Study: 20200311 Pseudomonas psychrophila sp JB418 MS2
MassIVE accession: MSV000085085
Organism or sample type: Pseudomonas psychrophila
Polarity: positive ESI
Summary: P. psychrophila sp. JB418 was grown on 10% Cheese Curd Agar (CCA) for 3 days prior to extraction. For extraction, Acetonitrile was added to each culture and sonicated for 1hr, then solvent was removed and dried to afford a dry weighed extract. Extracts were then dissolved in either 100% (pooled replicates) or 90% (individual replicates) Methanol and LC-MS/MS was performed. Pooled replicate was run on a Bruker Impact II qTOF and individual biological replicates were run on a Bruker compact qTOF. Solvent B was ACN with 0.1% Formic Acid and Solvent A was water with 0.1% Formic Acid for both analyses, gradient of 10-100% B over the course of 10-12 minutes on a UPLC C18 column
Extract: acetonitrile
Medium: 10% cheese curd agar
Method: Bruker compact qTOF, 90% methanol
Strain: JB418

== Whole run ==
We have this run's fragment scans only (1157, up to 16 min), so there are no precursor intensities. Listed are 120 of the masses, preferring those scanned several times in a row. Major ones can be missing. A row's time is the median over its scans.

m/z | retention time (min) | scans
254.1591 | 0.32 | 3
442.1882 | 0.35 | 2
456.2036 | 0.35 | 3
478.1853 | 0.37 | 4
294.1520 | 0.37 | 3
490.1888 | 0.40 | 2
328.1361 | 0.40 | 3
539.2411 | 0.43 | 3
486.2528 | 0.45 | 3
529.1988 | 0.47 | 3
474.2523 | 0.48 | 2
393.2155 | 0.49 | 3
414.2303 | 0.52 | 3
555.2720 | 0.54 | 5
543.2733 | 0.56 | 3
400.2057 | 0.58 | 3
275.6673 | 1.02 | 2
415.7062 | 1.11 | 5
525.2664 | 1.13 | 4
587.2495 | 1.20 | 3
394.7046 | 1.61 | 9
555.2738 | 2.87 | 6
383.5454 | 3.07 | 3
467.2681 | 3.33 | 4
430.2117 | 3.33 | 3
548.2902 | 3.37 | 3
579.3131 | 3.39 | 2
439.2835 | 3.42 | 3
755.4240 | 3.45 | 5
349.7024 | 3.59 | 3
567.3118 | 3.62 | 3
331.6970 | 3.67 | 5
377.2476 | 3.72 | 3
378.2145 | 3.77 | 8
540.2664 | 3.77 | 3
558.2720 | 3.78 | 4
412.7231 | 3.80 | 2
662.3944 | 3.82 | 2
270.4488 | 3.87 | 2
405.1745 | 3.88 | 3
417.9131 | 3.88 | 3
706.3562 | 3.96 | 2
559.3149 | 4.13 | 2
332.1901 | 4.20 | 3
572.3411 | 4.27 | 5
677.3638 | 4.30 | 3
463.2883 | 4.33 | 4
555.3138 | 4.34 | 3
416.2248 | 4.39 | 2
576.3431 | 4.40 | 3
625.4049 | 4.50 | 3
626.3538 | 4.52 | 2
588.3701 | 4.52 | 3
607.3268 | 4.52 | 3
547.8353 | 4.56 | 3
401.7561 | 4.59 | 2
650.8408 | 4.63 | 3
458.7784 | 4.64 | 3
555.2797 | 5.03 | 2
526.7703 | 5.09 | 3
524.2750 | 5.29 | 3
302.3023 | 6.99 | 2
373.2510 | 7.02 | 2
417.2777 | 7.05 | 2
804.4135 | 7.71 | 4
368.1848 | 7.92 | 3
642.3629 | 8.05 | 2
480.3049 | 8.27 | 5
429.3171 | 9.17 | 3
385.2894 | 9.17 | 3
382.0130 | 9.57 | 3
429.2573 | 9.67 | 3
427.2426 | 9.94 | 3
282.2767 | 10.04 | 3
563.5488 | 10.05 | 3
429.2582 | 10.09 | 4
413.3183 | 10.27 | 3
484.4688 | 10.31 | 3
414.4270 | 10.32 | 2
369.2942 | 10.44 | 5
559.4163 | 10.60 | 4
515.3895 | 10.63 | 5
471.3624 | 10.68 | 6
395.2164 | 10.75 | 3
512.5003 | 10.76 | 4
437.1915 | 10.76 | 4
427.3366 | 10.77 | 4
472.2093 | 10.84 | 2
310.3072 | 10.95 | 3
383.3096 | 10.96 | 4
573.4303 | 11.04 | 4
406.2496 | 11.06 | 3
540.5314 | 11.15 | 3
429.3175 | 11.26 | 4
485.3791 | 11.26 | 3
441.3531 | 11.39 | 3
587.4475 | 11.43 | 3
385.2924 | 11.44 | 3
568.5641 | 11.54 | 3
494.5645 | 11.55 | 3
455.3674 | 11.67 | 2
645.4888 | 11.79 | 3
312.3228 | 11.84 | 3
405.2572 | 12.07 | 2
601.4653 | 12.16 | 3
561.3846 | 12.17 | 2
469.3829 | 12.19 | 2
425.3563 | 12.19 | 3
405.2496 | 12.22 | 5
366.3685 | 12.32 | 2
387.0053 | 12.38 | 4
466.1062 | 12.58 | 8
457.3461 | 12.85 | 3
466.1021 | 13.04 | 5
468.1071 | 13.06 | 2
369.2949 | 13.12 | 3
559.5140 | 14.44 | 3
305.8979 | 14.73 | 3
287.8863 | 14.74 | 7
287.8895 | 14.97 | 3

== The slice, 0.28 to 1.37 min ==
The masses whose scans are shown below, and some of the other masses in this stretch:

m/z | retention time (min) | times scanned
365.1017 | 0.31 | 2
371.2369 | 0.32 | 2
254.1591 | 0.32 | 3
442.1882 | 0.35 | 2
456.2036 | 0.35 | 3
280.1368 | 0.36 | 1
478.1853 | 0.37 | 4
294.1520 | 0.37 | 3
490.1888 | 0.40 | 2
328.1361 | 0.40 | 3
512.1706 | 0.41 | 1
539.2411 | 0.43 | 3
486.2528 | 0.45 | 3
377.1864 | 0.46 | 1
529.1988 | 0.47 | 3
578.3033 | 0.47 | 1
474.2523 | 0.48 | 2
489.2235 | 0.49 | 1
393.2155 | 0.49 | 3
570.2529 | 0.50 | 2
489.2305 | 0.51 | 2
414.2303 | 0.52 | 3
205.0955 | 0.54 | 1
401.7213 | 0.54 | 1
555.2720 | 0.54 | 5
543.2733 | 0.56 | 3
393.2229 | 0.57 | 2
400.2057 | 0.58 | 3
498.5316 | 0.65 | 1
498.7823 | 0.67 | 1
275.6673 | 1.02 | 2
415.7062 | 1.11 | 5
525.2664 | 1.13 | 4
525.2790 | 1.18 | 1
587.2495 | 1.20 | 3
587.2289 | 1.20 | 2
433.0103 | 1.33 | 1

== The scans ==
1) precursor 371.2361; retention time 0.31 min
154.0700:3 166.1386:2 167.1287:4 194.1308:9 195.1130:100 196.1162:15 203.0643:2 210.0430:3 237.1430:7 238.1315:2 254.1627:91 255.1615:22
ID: Tentative formulas, best first: C19H35N2O3S+, score 0.26. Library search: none.

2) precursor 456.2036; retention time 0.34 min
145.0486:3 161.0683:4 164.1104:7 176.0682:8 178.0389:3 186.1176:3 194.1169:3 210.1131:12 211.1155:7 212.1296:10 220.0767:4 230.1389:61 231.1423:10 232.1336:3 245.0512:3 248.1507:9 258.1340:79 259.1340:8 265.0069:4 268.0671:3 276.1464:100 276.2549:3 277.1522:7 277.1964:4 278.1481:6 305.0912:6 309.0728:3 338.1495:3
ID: Likely formula C18H33NO12 ([M+H]+, ion C18H34NO12+). (p = 0.96).
Peaks: 210.1131 C11H16NO3+ | 220.0767 C15H10NO+ | 230.1389 C11H20NO4+ | 248.1507 C11H22NO5+ | 258.1340 C12H20NO5+ loss of C6H14O7 | 259.1340 C16H19O3+
Possible structures for C18H33NO12 [M+H]+ (probability): CC(C)CC(NCC1(O)OCC(O)C(OC2OC(CO)C(O)C(O)C2O)C1O)C(=O)O 0.10 | not listed 0.90

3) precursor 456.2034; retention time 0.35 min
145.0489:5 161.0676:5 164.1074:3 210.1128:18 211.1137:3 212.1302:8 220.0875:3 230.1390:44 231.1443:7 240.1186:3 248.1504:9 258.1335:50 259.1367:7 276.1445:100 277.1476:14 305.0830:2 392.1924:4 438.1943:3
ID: Likely formula C18H33NO12 ([M+H]+, ion C18H34NO12+). (p = 0.99).
Peaks: 145.0489 C6H9O4+ | 210.1128 C11H16NO3+ | 230.1390 C11H20NO4+ | 248.1504 C11H22NO5+ | 258.1335 C12H20NO5+ loss of C6H14O7 | 276.1445 C12H22NO6+ loss of C6H12O6 | 392.1924 C17H30NO9+ loss of CH2O2 + H2O
Possible structures for C18H33NO12 [M+H]+ (probability): CC(C)CC(NCC1(O)OCC(O)C(OC2OC(CO)C(O)C(O)C2O)C1O)C(=O)O 0.10 | not listed 0.90

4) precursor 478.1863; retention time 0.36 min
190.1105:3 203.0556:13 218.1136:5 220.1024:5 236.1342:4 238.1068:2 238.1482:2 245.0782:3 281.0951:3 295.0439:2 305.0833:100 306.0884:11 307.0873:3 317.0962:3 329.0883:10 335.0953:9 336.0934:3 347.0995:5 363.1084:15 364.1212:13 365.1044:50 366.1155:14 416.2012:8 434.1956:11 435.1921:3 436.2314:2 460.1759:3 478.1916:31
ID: Appears at about the same time as scan 2, and the two masses fit one molecule, C18H33NO12, as [M+H]+ there and [M+Na]+ here. The ion is then C18H33NNaO12+.
Peaks: 203.0556 C8H11O6+ | 218.1136 C11H17NNaO2+ | 305.0833 C10H18NaO9+ loss of C8H15NO3 | 365.1044 C12H22NaO11+ loss of C6H11NO | 478.1916 C18H33NNaO12+ (precursor)

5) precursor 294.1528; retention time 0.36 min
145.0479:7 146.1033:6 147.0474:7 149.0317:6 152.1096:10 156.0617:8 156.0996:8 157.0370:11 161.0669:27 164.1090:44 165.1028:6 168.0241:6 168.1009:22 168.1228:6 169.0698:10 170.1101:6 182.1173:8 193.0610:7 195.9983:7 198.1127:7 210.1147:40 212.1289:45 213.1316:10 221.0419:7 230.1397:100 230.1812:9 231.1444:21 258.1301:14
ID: [M+H]+ of C12H23NO7; a weak lead is CC(C)CC(NC(C=O)C(O)C(O)C(O)CO)C(=O)O or something close to it. (p = 0.54).
Peaks: 157.0370 C6H7NO4+• | 168.1009 C9H14NO2+ | 169.0698 C5H13O6+ loss of C7H11NO | 182.1173 C10H16NO2+ | 198.1127 C10H16NO3+ | 212.1289 C11H18NO3+ | 230.1397 C11H20NO4+ loss of CH2O2 + H2O

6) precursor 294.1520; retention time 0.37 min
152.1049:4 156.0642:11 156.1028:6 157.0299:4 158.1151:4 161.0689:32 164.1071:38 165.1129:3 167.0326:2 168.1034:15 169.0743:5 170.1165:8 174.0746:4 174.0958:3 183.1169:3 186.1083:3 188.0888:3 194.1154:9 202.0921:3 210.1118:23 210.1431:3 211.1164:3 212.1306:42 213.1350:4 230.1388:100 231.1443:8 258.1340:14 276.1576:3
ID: [M+H]+ of C12H23NO7; a weak lead is CC(C)CC(NC(C=O)C(O)C(O)C(O)CO)C(=O)O or something close to it. (p = 0.56).
Peaks: 156.1028 C8H14NO2+ loss of C4H10O5 | 164.1071 C10H14NO+ | 170.1165 C9H16NO2+ loss of C3H8O5 | 210.1118 C11H16NO3+ | 230.1388 C11H20NO4+ loss of CH2O2 + H2O | 258.1340 C12H20NO5+ loss of 2 H2O

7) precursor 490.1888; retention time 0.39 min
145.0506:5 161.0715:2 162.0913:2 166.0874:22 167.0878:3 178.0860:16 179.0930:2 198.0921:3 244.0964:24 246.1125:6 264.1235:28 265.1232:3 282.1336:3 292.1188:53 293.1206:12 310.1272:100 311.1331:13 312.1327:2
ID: Likely formula C21H31NO12 ([M+H]+, ion C21H32NO12+). (p = 0.98). Class: Carboxylic acids and derivatives.
Peaks: 178.0860 C10H12NO2+ | 244.0964 C14H14NO3+ | 246.1125 C14H16NO3+ | 264.1235 C14H18NO4+ | 292.1188 C15H18NO5+ loss of C6H14O7 | 310.1272 C15H20NO6+ loss of C6H12O6
Possible structures for C21H31NO12 [M+H]+ (probability): O=C(O)C(Cc1ccccc1)NCC1(O)OCC(O)C(OC2OC(CO)C(O)C(O)C2O)C1O 0.24 | O=C(O)C(Cc1ccccc1)NCC1(O)OC(CO)C(OC2OC(CO)C(O)C(O)C2O)C1O (in silico) 0.06 | not listed 0.70

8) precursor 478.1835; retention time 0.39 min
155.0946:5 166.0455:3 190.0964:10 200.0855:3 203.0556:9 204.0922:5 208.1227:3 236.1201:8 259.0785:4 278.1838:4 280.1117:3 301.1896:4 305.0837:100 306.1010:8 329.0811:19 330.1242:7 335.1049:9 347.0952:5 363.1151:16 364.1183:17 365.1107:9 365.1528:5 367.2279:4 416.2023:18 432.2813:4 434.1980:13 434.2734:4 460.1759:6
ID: Appears at about the same time as scan 2, and together they fit one molecule, C18H33NO12, as [M+H]+ there and [M+Na]+ here. Without that clue: Tentative formulas, best first: C19H32N3O9S+, score 0.11. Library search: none.

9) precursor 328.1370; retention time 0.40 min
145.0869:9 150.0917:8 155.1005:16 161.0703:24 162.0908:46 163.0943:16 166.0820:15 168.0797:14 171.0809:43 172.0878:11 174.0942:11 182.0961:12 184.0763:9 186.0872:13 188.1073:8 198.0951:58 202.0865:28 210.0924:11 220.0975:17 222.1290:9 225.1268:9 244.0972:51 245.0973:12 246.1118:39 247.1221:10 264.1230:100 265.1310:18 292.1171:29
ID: Likely formula C15H21NO7 ([M+H]+, ion C15H22NO7+). (p = 0.87).
Peaks: 145.0869 C7H13O3+ loss of C8H9NO4 | 150.0917 C9H12NO+ loss of C6H10O6 | 162.0908 C10H12NO+ loss of C5H10O6 | 168.0797 C12H10N+ | 171.0809 C12H11O+ | 172.0878 C12H12O+• | 182.0961 C13H12N+ | 184.0763 C12H10NO+ | 188.1073 C12H14NO+ loss of C3H8O6 | 202.0865 C12H12NO2+ | 210.0924 C14H12NO+ | 220.0975 C12H14NO3+ loss of C3H8O4 | 244.0972 C14H14NO3+ | 246.1118 C14H16NO3+ | 264.1230 C14H18NO4+ loss of CH2O2 + H2O | 265.1310 C14H19NO4+• | 292.1171 C15H18NO5+ loss of 2 H2O

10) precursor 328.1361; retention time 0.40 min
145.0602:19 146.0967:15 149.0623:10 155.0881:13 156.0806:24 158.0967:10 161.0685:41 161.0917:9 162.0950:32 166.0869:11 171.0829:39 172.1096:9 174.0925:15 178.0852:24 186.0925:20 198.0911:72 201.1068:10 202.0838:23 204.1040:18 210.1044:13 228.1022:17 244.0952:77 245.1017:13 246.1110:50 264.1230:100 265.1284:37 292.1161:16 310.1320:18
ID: Likely formula C15H21NO7 ([M+H]+, ion C15H22NO7+). (p = 0.88).
Peaks: 146.0967 C10H12N+ loss of C5H10O7 | 156.0806 C11H10N+ | 158.0967 C11H12N+ loss of C4H10O7 | 166.0869 C9H12NO2+ loss of C6H10O5 | 178.0852 C10H12NO2+ loss of C5H10O5 | 186.0925 C12H12NO+ | 198.0911 C13H12NO+ | 228.1022 C14H14NO2+ | 244.0952 C14H14NO3+ | 245.1017 C11H17O6+ loss of C4H5NO | 246.1110 C14H16NO3+ | 264.1230 C14H18NO4+ loss of CH2O2 + H2O | 292.1161 C15H18NO5+ loss of 2 H2O

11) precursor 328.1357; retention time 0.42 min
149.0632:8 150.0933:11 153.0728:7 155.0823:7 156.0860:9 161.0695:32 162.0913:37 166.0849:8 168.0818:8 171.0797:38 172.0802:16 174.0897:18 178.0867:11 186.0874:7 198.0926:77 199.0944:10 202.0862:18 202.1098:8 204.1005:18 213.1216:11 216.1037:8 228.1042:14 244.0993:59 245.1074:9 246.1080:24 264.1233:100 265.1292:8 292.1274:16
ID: Fragments with one fitting formula: 168.0818 C12H10N+. Formula: undetermined. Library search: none.

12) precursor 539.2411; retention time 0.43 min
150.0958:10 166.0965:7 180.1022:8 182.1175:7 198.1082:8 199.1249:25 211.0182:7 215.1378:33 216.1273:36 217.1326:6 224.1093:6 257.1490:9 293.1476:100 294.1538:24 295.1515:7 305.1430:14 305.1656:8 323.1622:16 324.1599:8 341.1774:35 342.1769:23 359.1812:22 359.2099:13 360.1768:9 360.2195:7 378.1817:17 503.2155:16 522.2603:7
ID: Neutral losses: C12H20O10 to 215.1378. Formula: undetermined. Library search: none.

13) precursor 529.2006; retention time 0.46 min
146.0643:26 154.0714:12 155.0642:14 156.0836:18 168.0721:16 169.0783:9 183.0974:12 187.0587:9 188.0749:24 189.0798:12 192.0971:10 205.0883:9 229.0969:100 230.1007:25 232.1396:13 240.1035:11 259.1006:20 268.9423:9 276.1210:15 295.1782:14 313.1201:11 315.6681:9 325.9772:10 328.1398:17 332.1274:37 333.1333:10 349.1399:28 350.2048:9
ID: Likely formula C23H32N2O12 ([M+H]+, ion C23H33N2O12+). A better scan would help confirm this. (p = 0.93).
Peaks: 154.0714 C4H12NO5+ | 183.0974 C5H15N2O5+ | 187.0587 C8H11O5+ | 229.0969 C13H13N2O2+ | 259.1006 C8H19O9+ | 295.1782 C16H25NO4+• | 328.1398 C15H22NO7+ | 332.1274 C21H18NO3+ | 349.1399 C17H21N2O6+ loss of C6H12O6

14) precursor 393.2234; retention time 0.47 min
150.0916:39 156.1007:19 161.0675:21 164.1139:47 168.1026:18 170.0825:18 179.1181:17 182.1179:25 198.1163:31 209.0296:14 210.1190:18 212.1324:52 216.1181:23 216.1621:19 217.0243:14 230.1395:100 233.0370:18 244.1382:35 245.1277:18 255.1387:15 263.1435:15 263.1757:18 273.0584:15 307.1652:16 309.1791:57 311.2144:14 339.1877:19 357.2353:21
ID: Likely formula C17H32N2O8 ([M+H]+, ion C17H33N2O8+). A better scan would help confirm this. (p = 0.87).
Peaks: 150.0916 C9H12NO+ | 156.1007 C8H14NO2+ | 168.1026 C9H14NO2+ | 179.1181 C10H15N2O+ | 182.1179 C10H16NO2+ | 198.1163 C13H14N2+• | 209.0296 C6H9O8+ loss of C11H24N2 | 216.1621 C14H20N2+• | 230.1395 C11H20NO4+ loss of C6H13NO4 | 245.1277 C14H17N2O2+ | 263.1757 C15H23N2O2+ | 307.1652 C16H23N2O4+ | 309.1791 C16H25N2O4+

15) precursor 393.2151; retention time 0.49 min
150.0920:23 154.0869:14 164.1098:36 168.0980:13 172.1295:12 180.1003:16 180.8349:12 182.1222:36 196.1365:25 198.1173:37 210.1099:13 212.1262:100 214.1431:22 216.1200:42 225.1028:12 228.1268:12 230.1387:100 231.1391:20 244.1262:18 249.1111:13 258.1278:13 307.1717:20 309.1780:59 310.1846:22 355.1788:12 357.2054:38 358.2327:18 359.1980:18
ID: Fragments with one fitting formula: 154.0869 C8H12NO2+, 150.0920 C9H12NO+. Formula: undetermined. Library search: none.

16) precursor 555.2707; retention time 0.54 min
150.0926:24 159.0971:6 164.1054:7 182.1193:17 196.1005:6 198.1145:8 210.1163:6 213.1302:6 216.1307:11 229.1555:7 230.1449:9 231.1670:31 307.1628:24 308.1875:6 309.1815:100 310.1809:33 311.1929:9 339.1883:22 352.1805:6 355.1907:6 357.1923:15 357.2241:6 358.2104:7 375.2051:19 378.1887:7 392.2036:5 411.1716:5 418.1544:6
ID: Neutral losses: C6H12O6 to 375.2051, C12H20O10 to 231.1670. Formula: undetermined. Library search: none.

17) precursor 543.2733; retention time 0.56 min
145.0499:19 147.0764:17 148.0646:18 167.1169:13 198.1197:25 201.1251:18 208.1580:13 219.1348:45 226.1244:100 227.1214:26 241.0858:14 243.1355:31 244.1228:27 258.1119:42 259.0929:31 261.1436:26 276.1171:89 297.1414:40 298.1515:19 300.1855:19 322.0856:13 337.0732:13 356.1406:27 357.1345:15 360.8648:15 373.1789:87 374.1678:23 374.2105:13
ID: Likely formula C23H38N6O9 ([M+H]+, ion C23H39N6O9+). A better scan would help confirm this. (p = 0.88).
Peaks: 147.0764 C5H11N2O3+ | 167.1169 C9H15N2O+ | 201.1251 C12H15N3+• | 208.1580 C12H20N2O+• | 241.0858 C15H13O3+ | 243.1355 C12H15N6+ | 244.1228 C19H16+• | 258.1119 C15H16NO3+ | 261.1436 C11H21N2O5+ | 297.1414 C9H21N4O7+ | 300.1855 C9H26N5O6+ | 322.0856 C8H14N6O8+• | 337.0732 C8H13N6O9+ | 356.1406 C10H22N5O9+ loss of C13H17N | 374.1678 C14H24N5O7+ loss of C9H15NO2

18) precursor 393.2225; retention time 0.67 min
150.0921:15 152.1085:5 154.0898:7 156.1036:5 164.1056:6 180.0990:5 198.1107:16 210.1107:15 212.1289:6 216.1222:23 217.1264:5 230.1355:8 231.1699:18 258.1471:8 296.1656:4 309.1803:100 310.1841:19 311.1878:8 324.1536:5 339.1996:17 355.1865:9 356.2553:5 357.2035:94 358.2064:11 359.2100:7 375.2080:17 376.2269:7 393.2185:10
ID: Likely formula C17H32N2O8 ([M+H]+, ion C17H33N2O8+). (p = 0.92).
Peaks: 150.0921 C9H12NO+ | 212.1289 C11H18NO3+ loss of C6H15NO5 | 216.1222 C10H18NO4+ loss of C7H15NO4 | 231.1699 C11H23N2O3+ loss of C6H10O5 | 258.1471 C16H20NO2+ | 309.1803 C16H25N2O4+ | 339.1996 C15H31O8+ loss of C2H2N2 | 357.2035 C17H29N2O6+ loss of 2 H2O | 393.2185 C17H33N2O8+ (precursor)

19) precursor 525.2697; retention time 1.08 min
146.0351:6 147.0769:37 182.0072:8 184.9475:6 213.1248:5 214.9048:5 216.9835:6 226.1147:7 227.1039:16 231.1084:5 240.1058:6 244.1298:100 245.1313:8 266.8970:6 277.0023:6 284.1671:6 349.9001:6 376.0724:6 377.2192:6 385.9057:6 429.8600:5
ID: Likely formula C23H36N6O8 ([M+H]+, ion C23H37N6O8+). (p = 0.85). Class: Polypeptides.
Peaks: 146.0351 C7H4N3O+ | 147.0769 C5H11N2O3+ | 216.9835 C4HN4O7+ | 226.1147 C5H16N5O5+ | 231.1084 C8H15N4O4+ | 244.1298 C10H18N3O4+
Possible structures for C23H36N6O8 [M+H]+ (probability): CC(C)CC(NC(=O)CNC(=O)C1CCC(=O)N1)C(=O)N1CCCC1C(=O)NC(CCC(N)=O)C(=O)O (in silico) 0.06 | CCC(C)C(NC(=O)CNC(=O)C1CCC(=O)N1)C(=O)N1CCCC1C(=O)NC(CCC(N)=O)C(=O)O (in silico) 0.04 | not listed 0.90

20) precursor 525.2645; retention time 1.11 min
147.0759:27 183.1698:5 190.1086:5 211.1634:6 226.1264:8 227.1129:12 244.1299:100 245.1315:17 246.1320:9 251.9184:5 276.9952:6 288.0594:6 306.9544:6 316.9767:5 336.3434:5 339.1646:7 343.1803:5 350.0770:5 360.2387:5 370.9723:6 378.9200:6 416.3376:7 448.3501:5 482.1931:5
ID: Likely formula C23H36N6O8 ([M+H]+, ion C23H37N6O8+). (p = 0.84). Class: Polypeptides. A better scan would help confirm this.
Peaks: 147.0759 C5H11N2O3+ | 190.1086 C9H12N5+ | 244.1299 C10H18N3O4+ | 339.1646 C15H23N4O5+ loss of C8H14N2O3 | 343.1803 C11H27N4O8+ loss of C12H10N2

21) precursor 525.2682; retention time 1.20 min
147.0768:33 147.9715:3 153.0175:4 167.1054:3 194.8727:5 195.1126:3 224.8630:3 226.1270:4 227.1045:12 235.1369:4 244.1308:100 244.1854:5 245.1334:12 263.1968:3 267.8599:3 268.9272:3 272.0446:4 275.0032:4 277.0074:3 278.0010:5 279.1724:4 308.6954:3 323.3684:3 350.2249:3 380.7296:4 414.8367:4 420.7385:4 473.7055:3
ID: Likely formula C23H36N6O8 ([M+H]+, ion C23H37N6O8+). (p = 0.80). Class: Polypeptides. A better scan would help confirm this.
Peaks: 147.0768 C5H11N2O3+ | 227.1045 C11H11N6+

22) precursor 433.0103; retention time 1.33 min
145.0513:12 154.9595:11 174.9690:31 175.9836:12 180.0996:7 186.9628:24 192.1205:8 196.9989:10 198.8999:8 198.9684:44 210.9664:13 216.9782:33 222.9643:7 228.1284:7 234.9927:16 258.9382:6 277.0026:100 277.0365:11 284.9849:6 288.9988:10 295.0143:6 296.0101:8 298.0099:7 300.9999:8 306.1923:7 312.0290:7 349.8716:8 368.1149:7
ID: Tentative formulas, best first: C19H8F3N2O5S+, score 0.38. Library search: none.

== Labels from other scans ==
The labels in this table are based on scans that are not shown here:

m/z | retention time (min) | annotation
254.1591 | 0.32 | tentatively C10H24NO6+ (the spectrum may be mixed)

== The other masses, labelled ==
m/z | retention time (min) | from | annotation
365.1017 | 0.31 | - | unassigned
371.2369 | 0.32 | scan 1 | unassigned
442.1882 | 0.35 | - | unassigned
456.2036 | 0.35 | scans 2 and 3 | probably C18H33NO12 [M+H]+
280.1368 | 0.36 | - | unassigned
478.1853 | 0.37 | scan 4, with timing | probably [M+Na]+ of the molecule that gives 456.2036 (C18H33NO12)
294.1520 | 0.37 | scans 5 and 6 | tentatively CC(C)CC(NC(C=O)C(O)C(O)C(O)CO)C(=O)O or an isomer, C12H23NO7 [M+H]+
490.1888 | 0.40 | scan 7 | probably C21H31NO12 [M+H]+
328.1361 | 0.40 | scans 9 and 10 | probably C15H21NO7 [M+H]+
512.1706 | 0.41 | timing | probably [M+Na]+ of the molecule that gives 490.1888 (C21H31NO12)
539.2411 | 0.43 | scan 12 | unassigned
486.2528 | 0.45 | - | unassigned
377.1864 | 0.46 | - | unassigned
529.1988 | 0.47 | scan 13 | probably C23H32N2O12 [M+H]+
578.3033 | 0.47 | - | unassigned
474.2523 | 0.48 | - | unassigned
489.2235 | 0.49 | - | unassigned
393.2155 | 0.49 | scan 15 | unassigned
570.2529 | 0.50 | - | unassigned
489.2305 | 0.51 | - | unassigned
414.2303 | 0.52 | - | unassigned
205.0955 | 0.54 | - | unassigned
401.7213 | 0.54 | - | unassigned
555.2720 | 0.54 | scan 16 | unassigned
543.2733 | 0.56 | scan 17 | probably C23H38N6O9 [M+H]+
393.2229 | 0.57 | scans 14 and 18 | probably C17H32N2O8 [M+H]+
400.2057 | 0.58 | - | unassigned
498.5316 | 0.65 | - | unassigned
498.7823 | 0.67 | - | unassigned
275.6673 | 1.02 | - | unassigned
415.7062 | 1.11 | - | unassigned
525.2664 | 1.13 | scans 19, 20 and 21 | probably C23H36N6O8 [M+H]+
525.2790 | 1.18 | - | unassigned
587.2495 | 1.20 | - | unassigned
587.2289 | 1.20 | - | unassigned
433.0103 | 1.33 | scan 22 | unassigned

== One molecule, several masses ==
- At 0.35 min, 2 masses probably come from one molecule, C18H33NO12: 456.2036 [M+H]+ and 478.1853 [M+Na]+.
- At 0.40 min, 2 masses probably come from one molecule, C21H31NO12: 490.1888 [M+H]+ and 512.1706 [M+Na]+.